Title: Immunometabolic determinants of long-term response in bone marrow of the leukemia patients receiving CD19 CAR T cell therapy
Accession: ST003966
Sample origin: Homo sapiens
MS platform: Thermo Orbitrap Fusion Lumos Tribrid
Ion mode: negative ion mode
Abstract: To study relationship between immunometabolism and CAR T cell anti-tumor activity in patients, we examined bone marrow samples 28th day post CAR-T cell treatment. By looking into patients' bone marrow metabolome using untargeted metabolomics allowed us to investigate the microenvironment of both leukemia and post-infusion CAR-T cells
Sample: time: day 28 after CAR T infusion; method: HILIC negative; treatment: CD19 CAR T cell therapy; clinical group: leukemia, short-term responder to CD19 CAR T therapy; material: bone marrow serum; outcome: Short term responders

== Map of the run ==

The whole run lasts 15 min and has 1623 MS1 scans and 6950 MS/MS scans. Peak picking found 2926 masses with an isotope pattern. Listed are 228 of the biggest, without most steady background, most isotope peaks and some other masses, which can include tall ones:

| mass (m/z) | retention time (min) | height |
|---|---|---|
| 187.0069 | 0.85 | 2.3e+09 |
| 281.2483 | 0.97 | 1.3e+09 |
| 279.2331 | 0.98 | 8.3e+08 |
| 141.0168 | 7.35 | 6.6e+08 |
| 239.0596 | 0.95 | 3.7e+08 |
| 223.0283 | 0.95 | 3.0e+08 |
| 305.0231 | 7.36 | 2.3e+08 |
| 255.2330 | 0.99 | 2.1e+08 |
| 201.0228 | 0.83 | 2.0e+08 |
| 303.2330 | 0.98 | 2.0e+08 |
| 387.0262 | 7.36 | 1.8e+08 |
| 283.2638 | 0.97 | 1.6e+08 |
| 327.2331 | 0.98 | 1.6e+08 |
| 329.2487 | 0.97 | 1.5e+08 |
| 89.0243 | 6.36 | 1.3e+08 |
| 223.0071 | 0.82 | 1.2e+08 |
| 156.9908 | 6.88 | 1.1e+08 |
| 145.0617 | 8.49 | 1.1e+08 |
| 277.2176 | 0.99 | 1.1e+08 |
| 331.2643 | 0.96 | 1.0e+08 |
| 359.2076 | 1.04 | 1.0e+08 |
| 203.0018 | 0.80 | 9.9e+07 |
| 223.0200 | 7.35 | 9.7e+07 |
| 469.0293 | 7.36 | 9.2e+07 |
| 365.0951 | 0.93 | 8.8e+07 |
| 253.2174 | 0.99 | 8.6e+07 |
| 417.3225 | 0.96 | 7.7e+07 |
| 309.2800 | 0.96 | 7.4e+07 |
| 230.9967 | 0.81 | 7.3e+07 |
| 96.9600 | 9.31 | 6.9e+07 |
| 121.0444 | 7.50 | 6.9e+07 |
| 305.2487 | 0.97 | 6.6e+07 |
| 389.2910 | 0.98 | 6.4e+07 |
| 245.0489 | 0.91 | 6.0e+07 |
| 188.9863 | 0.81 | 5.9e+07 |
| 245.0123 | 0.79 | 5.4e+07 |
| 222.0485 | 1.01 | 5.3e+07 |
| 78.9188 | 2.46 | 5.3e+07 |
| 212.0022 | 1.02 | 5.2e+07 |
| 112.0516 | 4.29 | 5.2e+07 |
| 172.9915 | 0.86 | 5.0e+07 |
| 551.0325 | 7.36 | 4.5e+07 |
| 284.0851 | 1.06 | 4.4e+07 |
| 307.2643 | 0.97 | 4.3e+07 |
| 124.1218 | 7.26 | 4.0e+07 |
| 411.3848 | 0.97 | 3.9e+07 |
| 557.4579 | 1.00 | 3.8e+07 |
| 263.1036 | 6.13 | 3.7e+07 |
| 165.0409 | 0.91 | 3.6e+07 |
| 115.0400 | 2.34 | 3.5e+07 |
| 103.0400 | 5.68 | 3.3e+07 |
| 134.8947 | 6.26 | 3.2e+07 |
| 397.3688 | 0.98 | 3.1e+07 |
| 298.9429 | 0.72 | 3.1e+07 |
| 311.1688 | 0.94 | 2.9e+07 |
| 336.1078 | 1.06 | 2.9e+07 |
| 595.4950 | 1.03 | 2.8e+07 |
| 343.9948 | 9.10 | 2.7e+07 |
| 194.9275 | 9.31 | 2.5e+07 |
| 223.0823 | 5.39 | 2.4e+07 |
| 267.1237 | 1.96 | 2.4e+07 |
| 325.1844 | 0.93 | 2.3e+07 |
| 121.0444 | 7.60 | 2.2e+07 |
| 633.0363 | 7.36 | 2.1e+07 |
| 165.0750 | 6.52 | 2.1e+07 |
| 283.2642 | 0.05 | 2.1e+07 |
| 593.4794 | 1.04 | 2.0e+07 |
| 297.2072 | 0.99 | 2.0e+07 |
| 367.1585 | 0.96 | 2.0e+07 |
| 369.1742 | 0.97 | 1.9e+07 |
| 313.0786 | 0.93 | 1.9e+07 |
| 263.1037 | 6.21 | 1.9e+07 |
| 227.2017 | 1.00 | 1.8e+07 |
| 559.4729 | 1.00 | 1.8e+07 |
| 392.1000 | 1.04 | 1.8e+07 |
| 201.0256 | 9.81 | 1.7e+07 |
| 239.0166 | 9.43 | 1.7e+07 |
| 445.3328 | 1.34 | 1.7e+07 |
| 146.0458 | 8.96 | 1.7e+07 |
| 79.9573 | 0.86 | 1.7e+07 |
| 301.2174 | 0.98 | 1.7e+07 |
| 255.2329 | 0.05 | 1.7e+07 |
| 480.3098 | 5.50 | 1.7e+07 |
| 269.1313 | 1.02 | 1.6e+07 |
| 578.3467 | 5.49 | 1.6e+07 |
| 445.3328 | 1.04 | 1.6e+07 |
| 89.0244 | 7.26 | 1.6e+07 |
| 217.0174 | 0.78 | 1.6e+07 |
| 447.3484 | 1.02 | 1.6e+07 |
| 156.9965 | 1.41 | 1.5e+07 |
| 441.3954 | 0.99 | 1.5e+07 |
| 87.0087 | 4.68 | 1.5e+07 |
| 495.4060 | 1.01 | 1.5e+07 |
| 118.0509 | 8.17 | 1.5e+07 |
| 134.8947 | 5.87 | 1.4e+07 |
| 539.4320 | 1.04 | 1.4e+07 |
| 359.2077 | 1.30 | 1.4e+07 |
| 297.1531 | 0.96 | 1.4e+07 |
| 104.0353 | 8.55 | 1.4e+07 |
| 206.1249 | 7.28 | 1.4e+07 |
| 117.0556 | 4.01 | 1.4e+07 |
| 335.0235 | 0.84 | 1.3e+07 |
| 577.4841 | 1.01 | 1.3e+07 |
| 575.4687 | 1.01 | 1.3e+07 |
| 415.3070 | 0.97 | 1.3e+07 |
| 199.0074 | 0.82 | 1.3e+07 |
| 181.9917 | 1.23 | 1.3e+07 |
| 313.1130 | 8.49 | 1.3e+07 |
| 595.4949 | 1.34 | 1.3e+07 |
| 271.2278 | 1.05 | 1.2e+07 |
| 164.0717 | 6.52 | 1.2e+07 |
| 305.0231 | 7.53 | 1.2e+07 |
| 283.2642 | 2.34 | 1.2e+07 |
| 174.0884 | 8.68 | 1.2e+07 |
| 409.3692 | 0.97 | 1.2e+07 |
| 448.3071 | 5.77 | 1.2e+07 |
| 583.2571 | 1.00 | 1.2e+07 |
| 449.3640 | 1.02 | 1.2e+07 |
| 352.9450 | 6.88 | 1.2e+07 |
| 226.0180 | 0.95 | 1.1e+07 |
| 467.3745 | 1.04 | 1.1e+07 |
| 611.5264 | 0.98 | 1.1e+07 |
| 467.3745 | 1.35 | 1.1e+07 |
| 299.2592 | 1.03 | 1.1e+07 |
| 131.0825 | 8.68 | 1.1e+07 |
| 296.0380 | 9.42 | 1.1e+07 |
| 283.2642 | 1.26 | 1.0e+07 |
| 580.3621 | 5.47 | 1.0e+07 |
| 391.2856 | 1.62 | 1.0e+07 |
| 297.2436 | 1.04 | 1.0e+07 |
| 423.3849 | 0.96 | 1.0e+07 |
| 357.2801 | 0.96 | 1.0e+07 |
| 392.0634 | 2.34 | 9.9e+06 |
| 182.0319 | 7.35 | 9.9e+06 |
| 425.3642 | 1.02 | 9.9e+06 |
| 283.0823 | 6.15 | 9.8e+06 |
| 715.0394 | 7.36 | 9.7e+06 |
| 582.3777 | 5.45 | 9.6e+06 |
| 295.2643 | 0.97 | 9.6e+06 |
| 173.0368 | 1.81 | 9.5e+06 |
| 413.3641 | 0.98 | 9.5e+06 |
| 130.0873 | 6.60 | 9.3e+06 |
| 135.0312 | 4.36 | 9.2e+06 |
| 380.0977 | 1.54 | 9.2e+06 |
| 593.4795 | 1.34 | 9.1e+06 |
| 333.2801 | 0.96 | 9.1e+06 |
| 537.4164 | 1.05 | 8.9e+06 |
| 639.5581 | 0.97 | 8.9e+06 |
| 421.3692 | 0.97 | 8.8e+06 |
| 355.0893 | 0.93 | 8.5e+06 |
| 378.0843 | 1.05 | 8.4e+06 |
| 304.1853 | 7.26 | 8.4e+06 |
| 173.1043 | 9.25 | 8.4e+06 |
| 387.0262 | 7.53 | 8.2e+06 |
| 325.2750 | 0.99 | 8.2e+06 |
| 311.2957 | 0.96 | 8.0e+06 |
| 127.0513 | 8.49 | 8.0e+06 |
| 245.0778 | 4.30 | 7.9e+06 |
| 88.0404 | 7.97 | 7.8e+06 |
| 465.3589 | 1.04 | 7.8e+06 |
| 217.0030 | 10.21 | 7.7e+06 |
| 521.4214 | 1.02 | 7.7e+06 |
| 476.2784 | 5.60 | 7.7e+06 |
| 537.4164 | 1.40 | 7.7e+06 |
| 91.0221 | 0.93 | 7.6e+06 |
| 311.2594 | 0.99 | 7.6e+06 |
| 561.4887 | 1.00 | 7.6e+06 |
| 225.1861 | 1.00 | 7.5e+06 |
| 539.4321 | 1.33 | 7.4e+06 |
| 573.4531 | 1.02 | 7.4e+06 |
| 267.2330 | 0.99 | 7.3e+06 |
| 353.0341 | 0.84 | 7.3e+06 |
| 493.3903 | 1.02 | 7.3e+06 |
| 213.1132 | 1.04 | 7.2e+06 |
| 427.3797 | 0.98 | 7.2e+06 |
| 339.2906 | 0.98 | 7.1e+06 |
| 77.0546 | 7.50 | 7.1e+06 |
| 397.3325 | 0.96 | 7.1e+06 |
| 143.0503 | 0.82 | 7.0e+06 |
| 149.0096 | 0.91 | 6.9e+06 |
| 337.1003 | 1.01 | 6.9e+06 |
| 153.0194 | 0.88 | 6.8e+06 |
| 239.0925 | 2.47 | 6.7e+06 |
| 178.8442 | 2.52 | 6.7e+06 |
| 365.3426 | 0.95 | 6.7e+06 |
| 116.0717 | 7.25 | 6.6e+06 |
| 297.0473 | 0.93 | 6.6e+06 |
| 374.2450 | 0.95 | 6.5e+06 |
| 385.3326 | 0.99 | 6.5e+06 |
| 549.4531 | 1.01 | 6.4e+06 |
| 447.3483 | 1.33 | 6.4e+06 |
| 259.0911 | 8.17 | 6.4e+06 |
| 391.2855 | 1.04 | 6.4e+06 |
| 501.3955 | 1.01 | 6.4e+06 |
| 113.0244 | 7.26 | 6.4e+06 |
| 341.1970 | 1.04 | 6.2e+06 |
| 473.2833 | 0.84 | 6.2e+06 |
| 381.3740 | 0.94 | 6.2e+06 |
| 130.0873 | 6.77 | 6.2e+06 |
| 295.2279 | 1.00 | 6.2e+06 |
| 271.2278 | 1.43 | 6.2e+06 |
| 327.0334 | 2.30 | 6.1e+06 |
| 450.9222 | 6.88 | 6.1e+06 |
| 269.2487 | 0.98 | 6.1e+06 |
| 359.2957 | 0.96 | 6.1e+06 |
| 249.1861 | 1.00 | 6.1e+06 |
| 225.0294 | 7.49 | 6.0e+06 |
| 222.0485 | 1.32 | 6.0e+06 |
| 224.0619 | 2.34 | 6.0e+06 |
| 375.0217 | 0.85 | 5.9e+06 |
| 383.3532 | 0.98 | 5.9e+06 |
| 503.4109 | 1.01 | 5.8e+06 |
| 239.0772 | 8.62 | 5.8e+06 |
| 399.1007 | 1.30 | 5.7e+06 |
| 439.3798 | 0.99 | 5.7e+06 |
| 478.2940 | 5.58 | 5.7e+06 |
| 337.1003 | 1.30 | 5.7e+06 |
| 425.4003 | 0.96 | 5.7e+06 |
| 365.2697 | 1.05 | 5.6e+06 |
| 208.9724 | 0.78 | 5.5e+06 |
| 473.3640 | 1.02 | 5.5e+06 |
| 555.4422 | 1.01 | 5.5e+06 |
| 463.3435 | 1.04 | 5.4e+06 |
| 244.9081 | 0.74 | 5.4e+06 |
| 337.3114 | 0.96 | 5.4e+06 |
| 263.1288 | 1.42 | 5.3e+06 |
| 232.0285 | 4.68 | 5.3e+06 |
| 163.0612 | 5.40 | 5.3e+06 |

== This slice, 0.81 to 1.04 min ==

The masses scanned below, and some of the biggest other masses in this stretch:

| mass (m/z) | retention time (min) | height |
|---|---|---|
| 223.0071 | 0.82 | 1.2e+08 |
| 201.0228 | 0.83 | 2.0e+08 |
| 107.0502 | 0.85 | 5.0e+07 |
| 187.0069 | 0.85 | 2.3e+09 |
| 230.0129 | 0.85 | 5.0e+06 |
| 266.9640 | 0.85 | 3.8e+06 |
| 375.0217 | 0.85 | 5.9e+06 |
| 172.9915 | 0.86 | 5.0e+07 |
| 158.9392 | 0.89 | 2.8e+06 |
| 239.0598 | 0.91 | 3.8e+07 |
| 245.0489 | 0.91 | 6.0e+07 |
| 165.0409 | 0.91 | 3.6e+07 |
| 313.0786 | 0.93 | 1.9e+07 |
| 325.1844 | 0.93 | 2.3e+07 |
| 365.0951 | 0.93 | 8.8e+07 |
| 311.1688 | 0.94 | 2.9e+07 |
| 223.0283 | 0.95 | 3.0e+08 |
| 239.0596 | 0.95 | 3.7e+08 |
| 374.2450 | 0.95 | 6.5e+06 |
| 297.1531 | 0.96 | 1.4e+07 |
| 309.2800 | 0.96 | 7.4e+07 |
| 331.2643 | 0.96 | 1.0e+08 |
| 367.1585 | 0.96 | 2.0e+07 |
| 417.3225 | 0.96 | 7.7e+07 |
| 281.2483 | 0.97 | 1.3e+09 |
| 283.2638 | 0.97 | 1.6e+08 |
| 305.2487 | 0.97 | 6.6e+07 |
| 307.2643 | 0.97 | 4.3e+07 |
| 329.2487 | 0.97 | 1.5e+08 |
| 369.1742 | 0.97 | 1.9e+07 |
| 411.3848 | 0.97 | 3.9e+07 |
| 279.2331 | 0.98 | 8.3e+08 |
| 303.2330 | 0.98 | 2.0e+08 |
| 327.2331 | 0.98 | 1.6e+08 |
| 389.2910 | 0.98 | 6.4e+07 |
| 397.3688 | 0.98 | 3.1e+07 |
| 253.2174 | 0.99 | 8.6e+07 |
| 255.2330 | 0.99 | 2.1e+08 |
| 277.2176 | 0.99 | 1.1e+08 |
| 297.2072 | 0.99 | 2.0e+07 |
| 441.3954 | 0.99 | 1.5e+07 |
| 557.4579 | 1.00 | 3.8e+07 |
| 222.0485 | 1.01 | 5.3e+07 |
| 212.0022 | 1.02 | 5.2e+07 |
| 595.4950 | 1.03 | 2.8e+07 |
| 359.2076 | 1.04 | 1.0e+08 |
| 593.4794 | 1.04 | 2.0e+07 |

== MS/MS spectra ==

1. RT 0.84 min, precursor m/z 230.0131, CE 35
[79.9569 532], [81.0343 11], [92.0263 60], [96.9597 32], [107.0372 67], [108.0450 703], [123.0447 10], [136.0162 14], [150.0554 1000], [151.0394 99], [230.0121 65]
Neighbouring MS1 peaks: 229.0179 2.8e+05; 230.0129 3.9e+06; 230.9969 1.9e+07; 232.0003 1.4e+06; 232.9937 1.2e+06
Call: Ion C8H8NO5S-, likely [M-H]- of C8H9NO5S; structure open. Confidence 0.96.
Peaks: 230.0121 C8H8NO5S- (precursor); 151.0394 C8H7O3- (loss of HNO2S); 150.0554 C8H8NO2- (loss of SO3); 108.0450 C6H6NO- (loss of C2H2O4S)
Chance of each structure for C8H9NO5S [M-H]-: 10% (3-acetamidophenyl) hydrogen sulfate, CC(=O)Nc1cccc(OS(=O)(=O)O)c1; 6% Captan SO3, O=C1N=C(OS(=O)(=O)O)C2CC=CCC12; 5% NC(=O)Cc1cccc(OS(=O)(=O)O)c1 (in silico); 79% other

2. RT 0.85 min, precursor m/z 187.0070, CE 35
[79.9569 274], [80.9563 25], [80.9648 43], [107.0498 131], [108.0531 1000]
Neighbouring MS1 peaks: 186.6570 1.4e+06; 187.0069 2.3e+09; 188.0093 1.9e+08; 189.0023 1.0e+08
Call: Composition C7H7O4S-; not identified further. Much of the strong signal is not assigned to this ion.

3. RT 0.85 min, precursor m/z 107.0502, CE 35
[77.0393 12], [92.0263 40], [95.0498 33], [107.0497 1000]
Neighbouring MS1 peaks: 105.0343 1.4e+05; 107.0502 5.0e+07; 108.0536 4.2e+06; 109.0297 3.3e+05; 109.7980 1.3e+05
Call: Elutes with scan 2, whose fragments include this mass, so it may be a piece broken off in the ion source. Without that clue: Composition C7H7O-; not identified further. Confidence 1.00. Likely class: Phenols. May be an in-source fragment.
Peaks: 107.0497 C7H7O- (precursor); 92.0263 C6H4O-•; 77.0393 C6H5- (loss of CH2O)

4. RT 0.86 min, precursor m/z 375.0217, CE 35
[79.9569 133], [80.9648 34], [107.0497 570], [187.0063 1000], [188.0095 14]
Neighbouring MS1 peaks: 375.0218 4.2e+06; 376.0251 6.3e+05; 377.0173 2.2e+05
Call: Composition C14H15O8S2-; not identified further. Confidence 0.99. Likely class: Organic sulfuric acids and derivatives.
Peaks: 187.0063 C7H7O4S- (loss of C7H8O4S); 107.0497 C7H7O-

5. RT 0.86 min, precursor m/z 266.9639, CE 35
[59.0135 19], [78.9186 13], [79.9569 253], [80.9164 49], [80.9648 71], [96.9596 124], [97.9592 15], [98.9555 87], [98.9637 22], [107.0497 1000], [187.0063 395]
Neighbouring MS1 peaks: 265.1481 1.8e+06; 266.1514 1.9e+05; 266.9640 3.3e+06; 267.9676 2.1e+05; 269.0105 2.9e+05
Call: Ion C7H7O7S2-, likely [M-H]- of C7H8O7S2; structure open. Confidence 0.95. Likely class: Organic sulfuric acids and derivatives.
Peaks: 187.0063 C7H7O4S- (loss of SO3); 107.0497 C7H7O- (loss of O6S2); 96.9596 HO4S- (loss of C7H6O3S); 80.9648 HO3S- (loss of C7H6O4S)

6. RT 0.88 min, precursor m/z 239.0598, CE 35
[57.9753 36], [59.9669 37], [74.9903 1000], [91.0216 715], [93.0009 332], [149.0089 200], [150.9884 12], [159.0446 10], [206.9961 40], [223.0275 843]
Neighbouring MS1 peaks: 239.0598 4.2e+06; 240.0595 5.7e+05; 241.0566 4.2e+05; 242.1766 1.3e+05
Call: Precursor loses C6H10O4 to 93.0009. Ranked ion formulas (unconfirmed): C8H15O6S-, score 0.13.

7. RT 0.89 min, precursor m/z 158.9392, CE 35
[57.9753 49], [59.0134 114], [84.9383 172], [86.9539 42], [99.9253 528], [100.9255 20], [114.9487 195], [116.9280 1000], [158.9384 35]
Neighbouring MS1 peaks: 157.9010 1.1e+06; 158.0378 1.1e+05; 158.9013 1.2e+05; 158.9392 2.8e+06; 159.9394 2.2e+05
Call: Likely inorganic or metal-containing ion. Confidence 0.80.

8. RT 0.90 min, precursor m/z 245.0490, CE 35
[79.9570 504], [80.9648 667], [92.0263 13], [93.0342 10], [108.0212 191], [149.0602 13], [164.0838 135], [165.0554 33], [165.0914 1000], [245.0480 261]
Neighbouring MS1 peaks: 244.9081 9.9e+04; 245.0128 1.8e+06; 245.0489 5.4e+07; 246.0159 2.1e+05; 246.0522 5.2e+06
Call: Ion C10H13O5S-, likely [M-H]- of C10H14O5S; structure open. Confidence 0.99. Likely class: Organic sulfuric acids and derivatives.
Peaks: 245.0480 C10H13O5S- (precursor); 165.0914 C10H13O2- (loss of SO3); 164.0838 C10H12O2-•; 108.0212 C6H4O2-•; 80.9648 HO3S- (loss of C10H12O2)
Chance of each structure for C10H14O5S [M-H]-: 29% (3-tert-butyl-4-hydroxyphenyl) hydrogen sulfate, CC(C)(C)c1cc(OS(=O)(=O)O)ccc1O; 6% (2-tert-butyl-4-hydroxyphenyl) hydrogen sulfate, CC(C)(C)c1cc(O)ccc1OS(=O)(=O)O (in silico); 65% other

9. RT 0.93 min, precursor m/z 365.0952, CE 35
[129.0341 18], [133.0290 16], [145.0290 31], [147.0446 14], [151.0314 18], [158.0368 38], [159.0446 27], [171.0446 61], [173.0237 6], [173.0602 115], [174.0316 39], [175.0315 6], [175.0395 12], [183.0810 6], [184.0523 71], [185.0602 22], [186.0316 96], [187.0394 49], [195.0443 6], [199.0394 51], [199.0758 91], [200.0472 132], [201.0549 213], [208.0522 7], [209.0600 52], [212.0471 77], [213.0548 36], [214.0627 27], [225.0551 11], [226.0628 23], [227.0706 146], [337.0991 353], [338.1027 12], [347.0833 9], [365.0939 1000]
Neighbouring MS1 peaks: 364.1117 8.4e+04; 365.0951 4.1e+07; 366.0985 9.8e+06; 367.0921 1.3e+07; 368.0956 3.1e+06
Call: Level 2: Atovaquone | C22H19ClO3 | [M-H]- | c1cccc2c1C(O)=C(C1CCC(c3ccc(Cl)cc3)CC1)C(=O)C2=O.
Peaks: 365.0939 C22H18ClO3- (precursor); 337.0991 C21H18ClO2- (loss of CO); 227.0706 C14H11O3- (loss of C8H7Cl); 213.0548 C13H9O3- (loss of C9H9Cl); 212.0471 C13H8O3-•; 209.0600 C14H9O2- (loss of C8H9ClO); 201.0549 C12H9O3- (loss of C10H9Cl); 200.0472 C12H8O3-•; 199.0758 C13H11O2- (loss of C9H7ClO); 199.0394 C12H7O3- (loss of C10H11Cl); 186.0316 C11H6O3-•; 185.0602 C12H9O2- (loss of C10H9ClO); 184.0523 C12H8O2-•; 174.0316 C10H6O3-•; 173.0602 C11H9O2- (loss of C11H9ClO); 171.0446 C11H7O2- (loss of C11H11ClO); 158.0368 C10H6O2-•; 145.0290 C9H5O2-

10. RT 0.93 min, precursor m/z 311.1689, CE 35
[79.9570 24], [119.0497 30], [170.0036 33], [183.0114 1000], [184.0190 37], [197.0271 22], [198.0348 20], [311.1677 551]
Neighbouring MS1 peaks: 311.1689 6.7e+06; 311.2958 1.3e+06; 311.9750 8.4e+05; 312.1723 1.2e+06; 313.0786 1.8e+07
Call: Ion C17H27O3S-, likely [M-H]- of C17H28O3S; structure open. Confidence 0.99. Likely class: Benzene and substituted derivatives.
Peaks: 311.1677 C17H27O3S- (precursor); 183.0114 C8H7O3S- (loss of C9H20)
Chance of each structure for C17H28O3S [M-H]-: 13% 4-undecan-3-ylbenzenesulfonic acid, CCCCCCCCC(CC)c1ccc(S(=O)(=O)O)cc1; 11% 4-undecan-6-ylbenzenesulfonic acid, CCCCCC(CCCCC)c1ccc(S(=O)(=O)O)cc1; 7% C11-LAS, CCCCCCC(CCCC)c1ccc(S(=O)(=O)O)cc1; 7% 4-undecan-2-ylbenzenesulfonic acid, CCCCCCCCCC(C)c1ccc(S(=O)(=O)O)cc1; 62% other

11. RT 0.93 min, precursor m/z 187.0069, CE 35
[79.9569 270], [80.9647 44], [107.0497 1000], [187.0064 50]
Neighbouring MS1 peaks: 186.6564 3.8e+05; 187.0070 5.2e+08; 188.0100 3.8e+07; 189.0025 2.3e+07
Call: Ion C7H7O4S-, likely [M-H]- of C7H8O4S; structure open. Confidence 1.00. Likely class: Organic sulfuric acids and derivatives.
Peaks: 187.0064 C7H7O4S- (precursor); 107.0497 C7H7O- (loss of SO3); 80.9647 HO3S- (loss of C7H6O)
Chance of each structure for C7H8O4S [M-H]-: 47% p-Cresol sulfate, Cc1ccc(OS(=O)(=O)O)cc1; 5% o-cresol sulfate, Cc1ccccc1OS(=O)(=O)O; 48% other

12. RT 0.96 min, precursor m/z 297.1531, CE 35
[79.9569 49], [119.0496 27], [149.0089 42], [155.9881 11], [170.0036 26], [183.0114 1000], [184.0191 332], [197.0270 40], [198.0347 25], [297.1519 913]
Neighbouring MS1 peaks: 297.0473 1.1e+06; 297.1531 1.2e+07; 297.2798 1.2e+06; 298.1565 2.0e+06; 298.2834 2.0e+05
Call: Ion C16H25O3S-, likely [M-H]- of C16H26O3S; structure open. Confidence 1.00.
Peaks: 297.1519 C16H25O3S- (precursor); 197.0270 C9H9O3S- (loss of C7H16); 184.0191 C8H8O3S-•; 183.0114 C8H7O3S- (loss of C8H18)
Chance of each structure for C16H26O3S [M-H]-: 12% 4-decan-3-ylbenzenesulfonic acid, CCCCCCCC(CC)c1ccc(S(=O)(=O)O)cc1; 7% 4-decan-2-ylbenzenesulfonic acid, CCCCCCCCC(C)c1ccc(S(=O)(=O)O)cc1; 5% 4-decylbenzenesulfonic acid, CCCCCCCCCCc1ccc(S(=O)(=O)O)cc1; 4% 4-decan-5-ylbenzenesulfonic acid, CCCCCC(CCCC)c1ccc(S(=O)(=O)O)cc1; 4% C10-LAS, CCCCCCC(CCC)c1ccc(S(=O)(=O)O)cc1; 68% other

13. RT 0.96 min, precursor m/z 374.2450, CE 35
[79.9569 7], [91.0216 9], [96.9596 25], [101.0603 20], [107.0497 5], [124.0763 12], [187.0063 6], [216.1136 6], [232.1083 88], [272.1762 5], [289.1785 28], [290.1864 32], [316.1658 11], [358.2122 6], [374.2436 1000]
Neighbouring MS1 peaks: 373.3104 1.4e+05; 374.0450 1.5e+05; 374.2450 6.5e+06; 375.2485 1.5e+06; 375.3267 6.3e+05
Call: Ion C21H32N3O3-, likely [M-H]- of C21H33N3O3; structure open. Confidence 0.84.
Peaks: 374.2436 C21H32N3O3- (precursor); 358.2122 C20H28N3O3- (loss of CH4); 316.1658 C17H22N3O3- (loss of C4H10); 290.1864 C16H24N3O2- (loss of C5H8O); 289.1785 C16H23N3O2-•; 272.1762 C16H22N3O- (loss of C5H10O2); 232.1083 C12H14N3O2- (loss of C9H18O); 216.1136 C12H14N3O- (loss of C9H18O2); 124.0763 C7H10NO-; 107.0497 C7H7O-; 101.0603 C5H9O2-
Chance of each structure for C21H33N3O3 [M-H]-: 26% CC(C)(C)C(=O)Nc1cc(NC(=O)C(C)(C)C)cc(NC(=O)C(C)(C)C)c1; 8% CC(C)(C)C(=O)Nc1ccc(NC(=O)C(C)(C)C)c(NC(=O)C(C)(C)C)c1; 4% CC(C)CC(=O)Nc1cc(NC(=O)C(C)(C)C)cc(NC(=O)C(C)(C)C)c1; 3% CC(C)(C)C(=O)Cc1nc(CC(=O)C(C)(C)C)nc(CC(=O)C(C)(C)C)n1 (in silico); 3% N-[3,5-bis(2-methylbutanoylamino)phenyl]-2-methylbutanamide, CCC(C)C(=O)Nc1cc(NC(=O)C(C)CC)cc(NC(=O)C(C)CC)c1; 56% other

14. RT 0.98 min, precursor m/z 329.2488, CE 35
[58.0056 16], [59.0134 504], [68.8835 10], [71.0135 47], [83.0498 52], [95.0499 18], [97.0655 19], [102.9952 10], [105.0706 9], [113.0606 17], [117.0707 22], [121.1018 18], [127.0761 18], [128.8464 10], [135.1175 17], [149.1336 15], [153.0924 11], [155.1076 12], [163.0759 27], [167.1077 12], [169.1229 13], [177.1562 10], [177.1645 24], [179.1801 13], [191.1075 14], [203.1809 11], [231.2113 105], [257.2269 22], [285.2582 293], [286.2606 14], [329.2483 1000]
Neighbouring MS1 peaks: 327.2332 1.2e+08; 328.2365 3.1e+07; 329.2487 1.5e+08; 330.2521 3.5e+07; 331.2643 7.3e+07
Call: Ion C22H33O2-, likely [M-H]- of C22H34O2; structure open. Confidence 0.94. Likely class: Fatty Acyls.
Peaks: 329.2483 C22H33O2- (precursor); 285.2582 C21H33- (loss of CO2); 257.2269 C19H29- (loss of C3H4O2); 231.2113 C17H27- (loss of C5H6O2); 177.1645 C13H21- (loss of C9H12O2); 163.0759 C10H11O2- (loss of C12H22); 117.0707 C9H9-; 83.0498 C5H7O-; 71.0135 C3H3O2-; 59.0134 C2H3O2-

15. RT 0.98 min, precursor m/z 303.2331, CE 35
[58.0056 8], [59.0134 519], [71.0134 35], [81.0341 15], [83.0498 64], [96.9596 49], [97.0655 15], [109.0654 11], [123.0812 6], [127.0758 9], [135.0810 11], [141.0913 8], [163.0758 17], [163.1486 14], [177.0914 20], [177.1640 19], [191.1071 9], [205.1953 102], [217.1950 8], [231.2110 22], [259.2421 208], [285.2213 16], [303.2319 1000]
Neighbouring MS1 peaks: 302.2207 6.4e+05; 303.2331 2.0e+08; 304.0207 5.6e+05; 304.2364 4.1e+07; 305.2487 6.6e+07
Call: Lipid FA 20:4 (C20H32O2, [M-H]-), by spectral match. Class: fatty acid.
Peaks: 303.2319 C20H31O2- (precursor); 285.2213 C20H29O- (loss of H2O); 259.2421 C19H31- (loss of CO2); 231.2110 C17H27- (loss of C3H4O2); 217.1950 C16H25- (loss of C4H6O2); 205.1953 C15H25- (loss of C5H6O2); 191.1071 C12H15O2- (loss of C8H16); 177.1640 C13H21- (loss of C7H10O2); 177.0914 C11H13O2- (loss of C9H18); 163.0758 C10H11O2- (loss of C10H20); 83.0498 C5H7O-; 71.0134 C3H3O2-; 59.0134 C2H3O2-

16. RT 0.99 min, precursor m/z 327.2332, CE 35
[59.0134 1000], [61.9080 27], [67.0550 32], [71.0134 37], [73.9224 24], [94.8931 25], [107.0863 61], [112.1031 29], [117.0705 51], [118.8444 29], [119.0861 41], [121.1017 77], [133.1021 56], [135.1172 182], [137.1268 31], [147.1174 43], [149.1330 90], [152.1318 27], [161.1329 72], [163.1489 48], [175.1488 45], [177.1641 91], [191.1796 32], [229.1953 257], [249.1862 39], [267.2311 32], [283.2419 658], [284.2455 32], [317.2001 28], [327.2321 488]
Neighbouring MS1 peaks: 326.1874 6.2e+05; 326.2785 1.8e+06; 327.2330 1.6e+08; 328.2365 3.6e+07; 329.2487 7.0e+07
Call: Lipid FA 22:6 (C22H32O2, [M-H]-), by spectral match.
Peaks: 327.2321 C22H31O2- (precursor); 283.2419 C21H31- (loss of CO2); 229.1953 C17H25- (loss of C5H6O2); 191.1796 C14H23- (loss of C8H8O2); 177.1641 C13H21- (loss of C9H10O2); 175.1488 C13H19- (loss of C9H12O2); 163.1489 C12H19- (loss of C10H12O2); 161.1329 C12H17- (loss of C10H14O2); 149.1330 C11H17- (loss of C11H14O2); 147.1174 C11H15- (loss of C11H16O2); 135.1172 C10H15- (loss of C12H16O2); 133.1021 C10H13- (loss of C12H18O2); 121.1017 C9H13-; 119.0861 C9H11-; 117.0705 C9H9-; 107.0863 C8H11-; 71.0134 C3H3O2-; 59.0134 C2H3O2-

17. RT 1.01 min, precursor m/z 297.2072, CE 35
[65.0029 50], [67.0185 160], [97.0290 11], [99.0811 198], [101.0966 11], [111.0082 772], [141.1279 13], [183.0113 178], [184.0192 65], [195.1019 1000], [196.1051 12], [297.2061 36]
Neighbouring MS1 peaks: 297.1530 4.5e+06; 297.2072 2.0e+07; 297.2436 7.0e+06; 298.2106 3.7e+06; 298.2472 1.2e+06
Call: Composition C17H29O4-; not identified further. Confidence 1.00.
Peaks: 297.2061 C17H29O4- (precursor); 195.1019 C11H15O3- (loss of C6H14O); 111.0082 C5H3O3- (loss of C12H26O); 99.0811 C6H11O- (loss of C11H18O3); 67.0185 C4H3O-; 65.0029 C4HO-

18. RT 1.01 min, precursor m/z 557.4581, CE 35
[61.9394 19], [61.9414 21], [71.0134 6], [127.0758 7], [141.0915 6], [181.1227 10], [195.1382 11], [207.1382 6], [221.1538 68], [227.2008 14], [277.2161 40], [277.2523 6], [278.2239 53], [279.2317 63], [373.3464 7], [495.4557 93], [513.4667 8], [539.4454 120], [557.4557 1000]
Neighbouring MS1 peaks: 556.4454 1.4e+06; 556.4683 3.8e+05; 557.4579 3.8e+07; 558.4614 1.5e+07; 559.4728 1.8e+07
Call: Composition C36H61O4-; not identified further. Confidence 1.00.
Peaks: 557.4557 C36H61O4- (precursor); 539.4454 C36H59O3- (loss of H2O); 513.4667 C35H61O2- (loss of CO2); 495.4557 C35H59O- (loss of CH2O3); 373.3464 C26H45O- (loss of C10H16O3); 279.2317 C18H31O2-; 278.2239 C18H30O2-•; 277.2523 C19H33O-; 277.2161 C18H29O2-; 227.2008 C14H27O2-; 221.1538 C14H21O2-; 207.1382 C13H19O2-; 195.1382 C12H19O2-; 181.1227 C11H17O2-; 141.0915 C8H13O2-; 127.0758 C7H11O2-; 71.0134 C3H3O2-

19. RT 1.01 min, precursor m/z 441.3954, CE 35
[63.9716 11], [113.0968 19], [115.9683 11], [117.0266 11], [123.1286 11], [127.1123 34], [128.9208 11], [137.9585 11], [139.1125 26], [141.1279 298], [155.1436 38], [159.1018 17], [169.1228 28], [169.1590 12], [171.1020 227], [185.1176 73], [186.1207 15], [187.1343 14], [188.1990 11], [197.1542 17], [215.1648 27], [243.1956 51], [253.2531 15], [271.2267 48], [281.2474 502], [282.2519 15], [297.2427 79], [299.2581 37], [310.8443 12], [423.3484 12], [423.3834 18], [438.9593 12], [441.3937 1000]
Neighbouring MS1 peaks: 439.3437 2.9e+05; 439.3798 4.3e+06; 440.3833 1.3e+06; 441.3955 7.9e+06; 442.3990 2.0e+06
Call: Ion C27H53O4-, likely [M-H]- of C27H54O4; structure open. Confidence 0.87. Likely class: Fatty Acyls.
Peaks: 441.3937 C27H53O4- (precursor); 299.2581 C18H35O3- (loss of C9H18O); 297.2427 C18H33O3- (loss of C9H20O); 281.2474 C18H33O2- (loss of C9H20O2); 271.2267 C16H31O3- (loss of C11H22O); 243.1956 C14H27O3- (loss of C13H26O); 215.1648 C12H23O3-; 185.1176 C10H17O3-; 171.1020 C9H15O3-; 169.1228 C10H17O2-; 155.1436 C10H19O-; 141.1279 C9H17O-; 139.1125 C9H15O-; 127.1123 C8H15O-

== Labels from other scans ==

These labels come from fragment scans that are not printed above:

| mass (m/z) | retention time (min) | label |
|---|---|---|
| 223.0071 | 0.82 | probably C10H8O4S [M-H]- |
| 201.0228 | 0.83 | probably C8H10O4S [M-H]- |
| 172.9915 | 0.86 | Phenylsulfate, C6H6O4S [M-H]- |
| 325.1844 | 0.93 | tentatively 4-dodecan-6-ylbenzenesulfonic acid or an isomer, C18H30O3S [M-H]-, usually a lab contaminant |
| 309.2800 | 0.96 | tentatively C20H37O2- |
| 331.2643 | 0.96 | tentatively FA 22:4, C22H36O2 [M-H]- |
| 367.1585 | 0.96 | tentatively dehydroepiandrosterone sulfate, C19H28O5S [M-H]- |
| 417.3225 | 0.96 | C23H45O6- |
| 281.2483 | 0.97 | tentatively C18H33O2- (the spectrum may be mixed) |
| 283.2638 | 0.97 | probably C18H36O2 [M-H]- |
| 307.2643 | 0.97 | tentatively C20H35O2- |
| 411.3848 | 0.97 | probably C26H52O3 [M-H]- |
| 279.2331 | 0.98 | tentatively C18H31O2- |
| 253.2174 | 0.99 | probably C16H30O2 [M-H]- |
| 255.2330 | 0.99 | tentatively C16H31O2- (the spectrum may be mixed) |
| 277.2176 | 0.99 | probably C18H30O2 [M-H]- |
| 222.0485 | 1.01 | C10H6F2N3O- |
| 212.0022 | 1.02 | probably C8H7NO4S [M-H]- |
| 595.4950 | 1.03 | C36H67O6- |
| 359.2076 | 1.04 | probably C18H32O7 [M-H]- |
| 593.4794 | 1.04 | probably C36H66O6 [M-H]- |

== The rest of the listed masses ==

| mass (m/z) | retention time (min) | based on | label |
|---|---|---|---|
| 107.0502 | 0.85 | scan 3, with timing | C7H7O-, probably an in-source fragment of the molecule that gives 187.0069 (C7H8O4S) |
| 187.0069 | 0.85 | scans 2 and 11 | probably C7H8O4S [M-H]- |
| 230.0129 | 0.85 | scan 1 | probably C8H9NO5S [M-H]- |
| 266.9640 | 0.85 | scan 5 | probably C7H8O7S2 [M-H]- |
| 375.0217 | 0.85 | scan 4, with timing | probably [2M-H]- of the molecule that gives 187.0069 (C7H8O4S) |
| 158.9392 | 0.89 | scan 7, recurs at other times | probably an inorganic or metal-containing ion (perhaps background, or a peak's tail) |
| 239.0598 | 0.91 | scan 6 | no label |
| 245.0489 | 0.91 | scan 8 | probably C10H14O5S [M-H]- |
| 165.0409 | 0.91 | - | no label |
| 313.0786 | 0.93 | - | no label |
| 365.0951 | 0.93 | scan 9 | putatively Atovaquone, C22H19ClO3 [M-H]- |
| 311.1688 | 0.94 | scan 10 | probably C17H28O3S [M-H]- |
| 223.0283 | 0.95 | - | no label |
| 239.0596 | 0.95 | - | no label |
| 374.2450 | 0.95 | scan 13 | probably C21H33N3O3 [M-H]- |
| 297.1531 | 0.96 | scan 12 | probably C16H26O3S [M-H]- |
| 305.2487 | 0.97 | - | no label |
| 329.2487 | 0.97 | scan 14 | probably C22H34O2 [M-H]- |
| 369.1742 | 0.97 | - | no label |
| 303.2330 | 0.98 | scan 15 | putatively FA 20:4, C20H32O2 [M-H]- |
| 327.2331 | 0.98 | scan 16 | putatively FA 22:6, C22H32O2 [M-H]- |
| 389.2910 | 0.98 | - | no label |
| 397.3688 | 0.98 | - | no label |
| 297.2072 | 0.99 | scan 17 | C17H29O4- |
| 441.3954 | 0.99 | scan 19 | probably C27H54O4 [M-H]- |
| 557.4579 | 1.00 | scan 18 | C36H61O4- |

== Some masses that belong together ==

- At 0.85 min, 3 masses probably come from one molecule, C7H8O4S: 187.0069 [M-H]-, 375.0217 [2M-H]- and 107.0502 fragment.